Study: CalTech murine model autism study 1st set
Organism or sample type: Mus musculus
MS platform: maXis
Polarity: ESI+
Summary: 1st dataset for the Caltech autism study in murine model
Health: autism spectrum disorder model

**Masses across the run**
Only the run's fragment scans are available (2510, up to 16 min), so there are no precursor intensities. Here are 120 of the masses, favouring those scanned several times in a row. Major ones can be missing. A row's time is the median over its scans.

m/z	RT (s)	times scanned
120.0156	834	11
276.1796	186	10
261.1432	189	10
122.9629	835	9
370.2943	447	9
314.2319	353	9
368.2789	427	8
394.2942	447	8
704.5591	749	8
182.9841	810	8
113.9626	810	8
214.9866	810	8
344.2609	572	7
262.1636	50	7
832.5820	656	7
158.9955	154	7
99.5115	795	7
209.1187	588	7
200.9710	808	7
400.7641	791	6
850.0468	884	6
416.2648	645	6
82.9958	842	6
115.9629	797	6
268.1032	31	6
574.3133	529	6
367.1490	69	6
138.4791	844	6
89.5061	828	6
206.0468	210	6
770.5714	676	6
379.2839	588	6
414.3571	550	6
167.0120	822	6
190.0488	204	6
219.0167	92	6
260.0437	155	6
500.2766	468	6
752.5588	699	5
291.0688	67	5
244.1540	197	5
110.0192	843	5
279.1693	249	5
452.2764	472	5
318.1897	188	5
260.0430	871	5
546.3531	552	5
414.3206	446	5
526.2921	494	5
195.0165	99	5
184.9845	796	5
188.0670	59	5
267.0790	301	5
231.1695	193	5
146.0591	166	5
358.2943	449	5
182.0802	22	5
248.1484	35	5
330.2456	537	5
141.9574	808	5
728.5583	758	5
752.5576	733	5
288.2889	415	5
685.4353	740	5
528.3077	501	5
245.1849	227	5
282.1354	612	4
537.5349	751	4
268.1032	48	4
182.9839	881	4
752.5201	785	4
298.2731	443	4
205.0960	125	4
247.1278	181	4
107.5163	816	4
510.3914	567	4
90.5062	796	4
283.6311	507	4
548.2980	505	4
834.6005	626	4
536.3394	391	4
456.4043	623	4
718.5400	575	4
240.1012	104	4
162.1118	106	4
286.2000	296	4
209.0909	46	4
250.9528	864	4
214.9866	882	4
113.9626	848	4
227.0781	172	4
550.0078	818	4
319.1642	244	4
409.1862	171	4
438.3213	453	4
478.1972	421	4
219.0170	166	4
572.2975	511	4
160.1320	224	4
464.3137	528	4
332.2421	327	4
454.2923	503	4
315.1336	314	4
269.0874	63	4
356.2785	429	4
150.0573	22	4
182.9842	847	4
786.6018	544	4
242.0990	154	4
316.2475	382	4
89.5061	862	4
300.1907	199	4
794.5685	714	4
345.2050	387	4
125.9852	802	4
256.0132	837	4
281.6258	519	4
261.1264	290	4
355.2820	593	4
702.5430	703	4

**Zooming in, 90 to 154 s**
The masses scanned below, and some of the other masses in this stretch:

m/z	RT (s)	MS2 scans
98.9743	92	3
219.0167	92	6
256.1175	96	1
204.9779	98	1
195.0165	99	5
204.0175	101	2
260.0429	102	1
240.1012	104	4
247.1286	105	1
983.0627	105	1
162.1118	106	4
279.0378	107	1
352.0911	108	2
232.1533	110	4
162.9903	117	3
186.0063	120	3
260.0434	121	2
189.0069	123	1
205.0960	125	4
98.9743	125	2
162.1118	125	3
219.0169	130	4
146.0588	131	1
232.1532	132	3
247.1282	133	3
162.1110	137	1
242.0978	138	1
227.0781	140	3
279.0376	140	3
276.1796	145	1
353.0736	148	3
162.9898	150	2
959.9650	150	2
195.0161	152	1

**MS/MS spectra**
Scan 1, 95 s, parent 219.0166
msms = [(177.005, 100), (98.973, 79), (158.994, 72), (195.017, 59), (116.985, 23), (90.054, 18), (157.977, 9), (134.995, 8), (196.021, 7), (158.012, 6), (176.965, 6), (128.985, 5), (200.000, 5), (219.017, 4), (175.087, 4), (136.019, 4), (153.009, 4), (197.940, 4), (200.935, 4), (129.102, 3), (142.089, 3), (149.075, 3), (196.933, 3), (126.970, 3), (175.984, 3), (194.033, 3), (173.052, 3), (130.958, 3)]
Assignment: Reads as metal adduct ion. (p = 0.79)

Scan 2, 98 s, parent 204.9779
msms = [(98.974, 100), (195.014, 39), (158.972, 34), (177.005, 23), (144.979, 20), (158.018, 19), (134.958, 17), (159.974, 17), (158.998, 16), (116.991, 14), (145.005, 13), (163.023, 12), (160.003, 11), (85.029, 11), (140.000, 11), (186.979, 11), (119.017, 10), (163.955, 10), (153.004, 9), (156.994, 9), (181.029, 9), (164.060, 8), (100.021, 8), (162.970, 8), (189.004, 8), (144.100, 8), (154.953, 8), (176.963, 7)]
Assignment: Mass differences fit CH2O2 to 158.972. No confident formula. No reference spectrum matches.

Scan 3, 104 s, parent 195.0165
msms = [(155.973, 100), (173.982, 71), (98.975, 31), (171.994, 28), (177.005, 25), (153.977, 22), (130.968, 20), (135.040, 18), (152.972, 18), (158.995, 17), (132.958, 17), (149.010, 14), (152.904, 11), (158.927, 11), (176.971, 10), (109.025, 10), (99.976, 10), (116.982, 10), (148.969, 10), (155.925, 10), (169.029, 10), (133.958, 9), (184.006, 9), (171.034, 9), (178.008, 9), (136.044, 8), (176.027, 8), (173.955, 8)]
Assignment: Reads as inorganic or metal-containing ion. (p = 0.80)

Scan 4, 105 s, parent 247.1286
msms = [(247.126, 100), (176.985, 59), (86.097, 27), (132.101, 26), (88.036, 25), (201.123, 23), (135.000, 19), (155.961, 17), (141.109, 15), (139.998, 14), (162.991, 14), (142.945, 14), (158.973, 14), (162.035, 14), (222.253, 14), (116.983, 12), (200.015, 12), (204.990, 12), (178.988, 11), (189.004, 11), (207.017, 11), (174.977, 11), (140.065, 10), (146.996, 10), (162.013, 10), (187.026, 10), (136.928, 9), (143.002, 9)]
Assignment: Composition C10H19N2O5+; not identified further. A better scan would help confirm this. Much of the strong signal is not assigned to this ion.

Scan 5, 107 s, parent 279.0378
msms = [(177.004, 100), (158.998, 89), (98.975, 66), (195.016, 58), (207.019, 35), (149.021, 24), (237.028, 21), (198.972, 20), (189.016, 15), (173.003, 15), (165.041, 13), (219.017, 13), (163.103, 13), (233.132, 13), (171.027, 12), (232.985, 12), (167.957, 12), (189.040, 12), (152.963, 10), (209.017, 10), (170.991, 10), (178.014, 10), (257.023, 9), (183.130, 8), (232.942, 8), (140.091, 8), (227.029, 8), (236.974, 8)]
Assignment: Reads as metal adduct ion. A better scan would help confirm this. (p = 0.89)

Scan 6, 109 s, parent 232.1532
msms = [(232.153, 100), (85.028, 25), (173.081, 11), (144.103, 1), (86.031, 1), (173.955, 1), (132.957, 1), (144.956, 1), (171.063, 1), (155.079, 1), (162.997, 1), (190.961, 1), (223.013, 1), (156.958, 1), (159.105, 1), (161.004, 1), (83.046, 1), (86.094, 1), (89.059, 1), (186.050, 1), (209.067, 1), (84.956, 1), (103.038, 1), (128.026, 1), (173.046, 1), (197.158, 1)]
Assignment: Composition C11H22NO4+; not identified further. (p = 1.00). Class: Fatty Acyls.
Peak assignments: 85.028 C4H5O2+ (C7H17NO2 lost) | 173.081 C8H13O4+ (C3H9N lost) | 232.153 C11H22NO4+ (precursor)

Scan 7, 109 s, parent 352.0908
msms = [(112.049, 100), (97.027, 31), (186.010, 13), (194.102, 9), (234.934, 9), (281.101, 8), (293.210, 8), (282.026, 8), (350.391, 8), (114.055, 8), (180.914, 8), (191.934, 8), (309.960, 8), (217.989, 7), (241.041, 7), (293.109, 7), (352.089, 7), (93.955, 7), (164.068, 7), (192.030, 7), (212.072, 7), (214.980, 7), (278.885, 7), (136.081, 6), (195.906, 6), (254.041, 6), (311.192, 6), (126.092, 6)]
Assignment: Small ions: 126.092 C7H12NO+, 114.055 C5H8NO2+, 112.049 C4H6N3O+. No confident formula. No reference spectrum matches.

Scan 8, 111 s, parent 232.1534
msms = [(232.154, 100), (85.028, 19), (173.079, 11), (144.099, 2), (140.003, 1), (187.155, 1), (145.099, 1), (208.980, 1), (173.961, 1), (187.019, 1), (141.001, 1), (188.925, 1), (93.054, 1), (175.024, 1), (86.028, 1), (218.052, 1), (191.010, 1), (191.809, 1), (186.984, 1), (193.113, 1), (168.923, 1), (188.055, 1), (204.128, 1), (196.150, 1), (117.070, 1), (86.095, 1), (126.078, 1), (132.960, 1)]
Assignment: Composition C11H22NO4+; not identified further. (p = 1.00). Class: Fatty Acyls.
Peak assignments: 85.028 C4H5O2+ (C7H17NO2 lost) | 93.054 C3H9O3+ (C8H13NO lost) | 173.079 C8H13O4+ (C3H9N lost) | 232.154 C11H22NO4+ (precursor)

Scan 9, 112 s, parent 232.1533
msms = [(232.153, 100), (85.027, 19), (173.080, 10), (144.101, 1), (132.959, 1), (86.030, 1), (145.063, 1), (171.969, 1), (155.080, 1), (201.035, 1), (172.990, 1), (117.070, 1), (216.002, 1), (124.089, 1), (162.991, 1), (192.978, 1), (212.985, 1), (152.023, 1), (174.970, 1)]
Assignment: acylcarnitine; CAR 4:0; C11H21NO4; [M+H]+. The spectrum gives chain length, not branching or attachment site.
Peak assignments: 85.027 C4H5O2+ (C7H17NO2 lost) | 144.101 C7H14NO2+ (C4H8O2 lost) | 173.080 C8H13O4+ (C3H9N lost) | 232.153 C11H22NO4+ (precursor)

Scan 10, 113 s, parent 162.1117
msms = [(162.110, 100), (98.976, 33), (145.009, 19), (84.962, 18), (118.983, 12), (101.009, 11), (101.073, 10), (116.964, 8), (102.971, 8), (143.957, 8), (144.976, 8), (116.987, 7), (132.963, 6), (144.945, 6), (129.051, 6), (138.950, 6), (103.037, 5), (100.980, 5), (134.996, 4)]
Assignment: Reads as inorganic or metal-containing ion. A better scan would help confirm this. (p = 0.70)

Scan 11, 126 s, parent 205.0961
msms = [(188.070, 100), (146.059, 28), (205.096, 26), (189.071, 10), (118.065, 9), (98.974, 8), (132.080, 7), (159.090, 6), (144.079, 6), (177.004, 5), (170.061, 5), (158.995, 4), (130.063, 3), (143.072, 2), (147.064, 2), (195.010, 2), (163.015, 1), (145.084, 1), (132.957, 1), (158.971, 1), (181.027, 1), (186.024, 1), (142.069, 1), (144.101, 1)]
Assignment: [M+H]+ of Tryptophan (C11H12N2O2); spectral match. NC(Cc1c[nH]c2ccccc12)C(=O)O Ambiguous: O=C(O)CNCc1c[nH]c2ccccc12 fits too. Class: Indoles and derivatives.
Peak assignments: 118.065 C8H8N+ (C3H5NO2 lost) | 132.080 C9H10N+ (C2H3NO2 lost) | 144.079 C10H10N+ (CH3NO2 lost) | 146.059 C9H8NO+ (C2H5NO lost) | 159.090 C10H11N2+ (CH2O2 lost) | 188.070 C11H10NO2+ (NH3 lost) | 205.096 C11H13N2O2+ (precursor)

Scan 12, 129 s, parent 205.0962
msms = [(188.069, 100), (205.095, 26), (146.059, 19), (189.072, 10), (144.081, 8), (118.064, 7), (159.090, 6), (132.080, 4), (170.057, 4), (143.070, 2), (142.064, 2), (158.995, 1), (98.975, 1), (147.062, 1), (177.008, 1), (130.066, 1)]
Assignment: Level 2: Tryptophan | C11H12N2O2 | [M+H]+ | NC(Cc1c[nH]c2ccccc12)C(=O)O The isomer O=C(O)CNCc1c[nH]c2ccccc12 fits about as well. (Organoheterocyclic compounds > Indoles and derivatives).
Peak assignments: 118.064 C8H8N+ (C3H5NO2 lost) | 132.080 C9H10N+ (C2H3NO2 lost) | 144.081 C10H10N+ (CH3NO2 lost) | 146.059 C9H8NO+ (C2H5NO lost) | 159.090 C10H11N2+ (CH2O2 lost) | 188.069 C11H10NO2+ (NH3 lost) | 205.095 C11H13N2O2+ (precursor)

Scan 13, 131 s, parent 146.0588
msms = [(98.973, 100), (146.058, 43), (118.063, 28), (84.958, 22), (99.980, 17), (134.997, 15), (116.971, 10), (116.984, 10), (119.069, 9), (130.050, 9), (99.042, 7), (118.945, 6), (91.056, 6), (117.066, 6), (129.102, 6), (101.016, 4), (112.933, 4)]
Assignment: Ion formula probably C9H8NO+. A better scan would help confirm this. Much of the strong signal is not assigned to this ion.

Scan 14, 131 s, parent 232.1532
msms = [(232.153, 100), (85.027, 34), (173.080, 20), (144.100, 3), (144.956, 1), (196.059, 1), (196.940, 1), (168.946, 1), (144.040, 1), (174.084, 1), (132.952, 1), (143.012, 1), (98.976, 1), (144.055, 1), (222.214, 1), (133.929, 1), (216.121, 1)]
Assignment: Lipid: CAR 4:0 (C11H21NO4, [M+H]+).
Peak assignments: 85.027 C4H5O2+ (C7H17NO2 lost) | 144.100 C7H14NO2+ (C4H8O2 lost) | 173.080 C8H13O4+ (C3H9N lost) | 232.153 C11H22NO4+ (precursor)

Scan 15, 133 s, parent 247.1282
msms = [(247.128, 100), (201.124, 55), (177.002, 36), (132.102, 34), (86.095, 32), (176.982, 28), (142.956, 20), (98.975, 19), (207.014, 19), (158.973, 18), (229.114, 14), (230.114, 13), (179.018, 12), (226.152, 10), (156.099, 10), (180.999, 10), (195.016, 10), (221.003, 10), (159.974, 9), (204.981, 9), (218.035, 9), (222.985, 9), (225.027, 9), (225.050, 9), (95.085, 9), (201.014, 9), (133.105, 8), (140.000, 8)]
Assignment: Ion formula probably C10H19N2O5+.

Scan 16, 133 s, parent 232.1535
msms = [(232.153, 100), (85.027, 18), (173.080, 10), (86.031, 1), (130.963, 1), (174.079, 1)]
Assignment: Composition C11H22NO4+; not identified further. (p = 1.00). Class: Fatty Acyls.
Peak assignments: 85.027 C4H5O2+ (C7H17NO2 lost) | 173.080 C8H13O4+ (C3H9N lost) | 232.153 C11H22NO4+ (precursor)

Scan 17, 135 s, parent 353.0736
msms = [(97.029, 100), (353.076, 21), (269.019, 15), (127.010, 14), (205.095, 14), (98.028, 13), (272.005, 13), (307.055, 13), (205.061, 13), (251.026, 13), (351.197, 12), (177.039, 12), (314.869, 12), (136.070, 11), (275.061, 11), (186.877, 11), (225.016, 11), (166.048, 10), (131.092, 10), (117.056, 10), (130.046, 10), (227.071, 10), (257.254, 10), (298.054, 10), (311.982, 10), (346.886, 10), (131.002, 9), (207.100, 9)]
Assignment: [M+NH4]+ of C11H14NO9P; best candidate, uncertain: nicotinate mononucleotide, O=C([O-])c1ccc[n+](C2OC(COP(=O)(O)O)C(O)C2O)c1. (p = 0.58).
Peak assignments: 97.029 C5H5O2+ | 166.048 C8H8NO3+ (C3H10NO6P lost) | 177.039 C6H9O6+ (C5H9N2O3P lost) | 225.016 C6H10O7P+ (C5H8N2O2 lost) | 251.026 C3H12N2O9P+ (C8H6 lost) | 353.076 C11H18N2O9P+ (precursor)
Structure candidates for C11H14NO9P [M+NH4]+, most likely first: nicotinate mononucleotide, O=C([O-])c1ccc[n+](C2OC(COP(=O)(O)O)C(O)C2O)c1 (0.58) | other (0.42)

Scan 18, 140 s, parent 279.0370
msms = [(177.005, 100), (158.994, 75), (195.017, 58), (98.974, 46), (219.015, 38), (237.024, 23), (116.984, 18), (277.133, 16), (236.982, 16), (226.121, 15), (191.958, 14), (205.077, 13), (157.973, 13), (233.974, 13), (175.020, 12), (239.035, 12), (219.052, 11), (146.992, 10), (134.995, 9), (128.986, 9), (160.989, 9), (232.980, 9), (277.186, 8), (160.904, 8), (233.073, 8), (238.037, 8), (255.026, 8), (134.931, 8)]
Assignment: Mass differences fit C2H4O2 to 219.015, C6H10O5 to 116.984, C6H12O6 to 98.974. Ranked ion formulas (unconfirmed): C8H12N2O7P+ 0.13. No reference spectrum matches.

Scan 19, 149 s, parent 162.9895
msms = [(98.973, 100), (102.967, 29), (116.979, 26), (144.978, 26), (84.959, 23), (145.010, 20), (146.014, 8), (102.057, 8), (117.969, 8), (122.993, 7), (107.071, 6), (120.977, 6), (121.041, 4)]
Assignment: Reads as inorganic or metal-containing ion. (p = 0.80)

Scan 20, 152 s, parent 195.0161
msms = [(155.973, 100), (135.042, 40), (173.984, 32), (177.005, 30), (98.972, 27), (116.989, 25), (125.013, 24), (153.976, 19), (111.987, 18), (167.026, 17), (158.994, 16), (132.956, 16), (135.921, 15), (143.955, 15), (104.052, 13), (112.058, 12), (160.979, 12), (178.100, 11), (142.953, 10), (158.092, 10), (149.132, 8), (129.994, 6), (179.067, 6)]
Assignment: Reads as inorganic or metal-containing ion. A better scan would help confirm this. (p = 0.73)

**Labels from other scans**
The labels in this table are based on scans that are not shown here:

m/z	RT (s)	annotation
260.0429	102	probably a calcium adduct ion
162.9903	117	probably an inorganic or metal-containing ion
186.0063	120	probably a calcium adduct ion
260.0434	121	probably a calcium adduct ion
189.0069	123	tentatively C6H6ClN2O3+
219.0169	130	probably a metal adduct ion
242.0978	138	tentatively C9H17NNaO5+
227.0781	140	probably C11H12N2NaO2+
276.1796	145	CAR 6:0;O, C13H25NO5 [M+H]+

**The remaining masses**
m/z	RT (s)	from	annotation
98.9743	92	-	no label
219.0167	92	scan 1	probably a metal adduct ion
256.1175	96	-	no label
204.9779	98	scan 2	no label
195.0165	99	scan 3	probably an inorganic or metal-containing ion
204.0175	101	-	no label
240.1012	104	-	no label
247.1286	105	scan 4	probably C10H19N2O5+ (the spectrum may be mixed)
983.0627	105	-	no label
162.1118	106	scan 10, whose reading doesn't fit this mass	no label
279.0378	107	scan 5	probably a metal adduct ion
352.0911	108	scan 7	no label
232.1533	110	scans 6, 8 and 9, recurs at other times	CAR 4:0, C11H21NO4 [M+H]+ (perhaps background, or a peak's tail)
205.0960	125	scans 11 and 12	putatively Tryptophan or an isomer, C11H12N2O2 [M+H]+
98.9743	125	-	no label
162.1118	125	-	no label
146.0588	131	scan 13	tentatively C9H8NO+ (the spectrum may be mixed)
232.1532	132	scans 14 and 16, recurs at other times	CAR 4:0, C11H21NO4 [M+H]+ (perhaps background, or a peak's tail)
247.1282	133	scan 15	tentatively C10H19N2O5+
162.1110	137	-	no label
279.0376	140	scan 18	no label
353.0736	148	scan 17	tentatively nicotinate mononucleotide, C11H14NO9P [M+NH4]+
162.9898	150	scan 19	probably an inorganic or metal-containing ion
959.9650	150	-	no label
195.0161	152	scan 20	probably an inorganic or metal-containing ion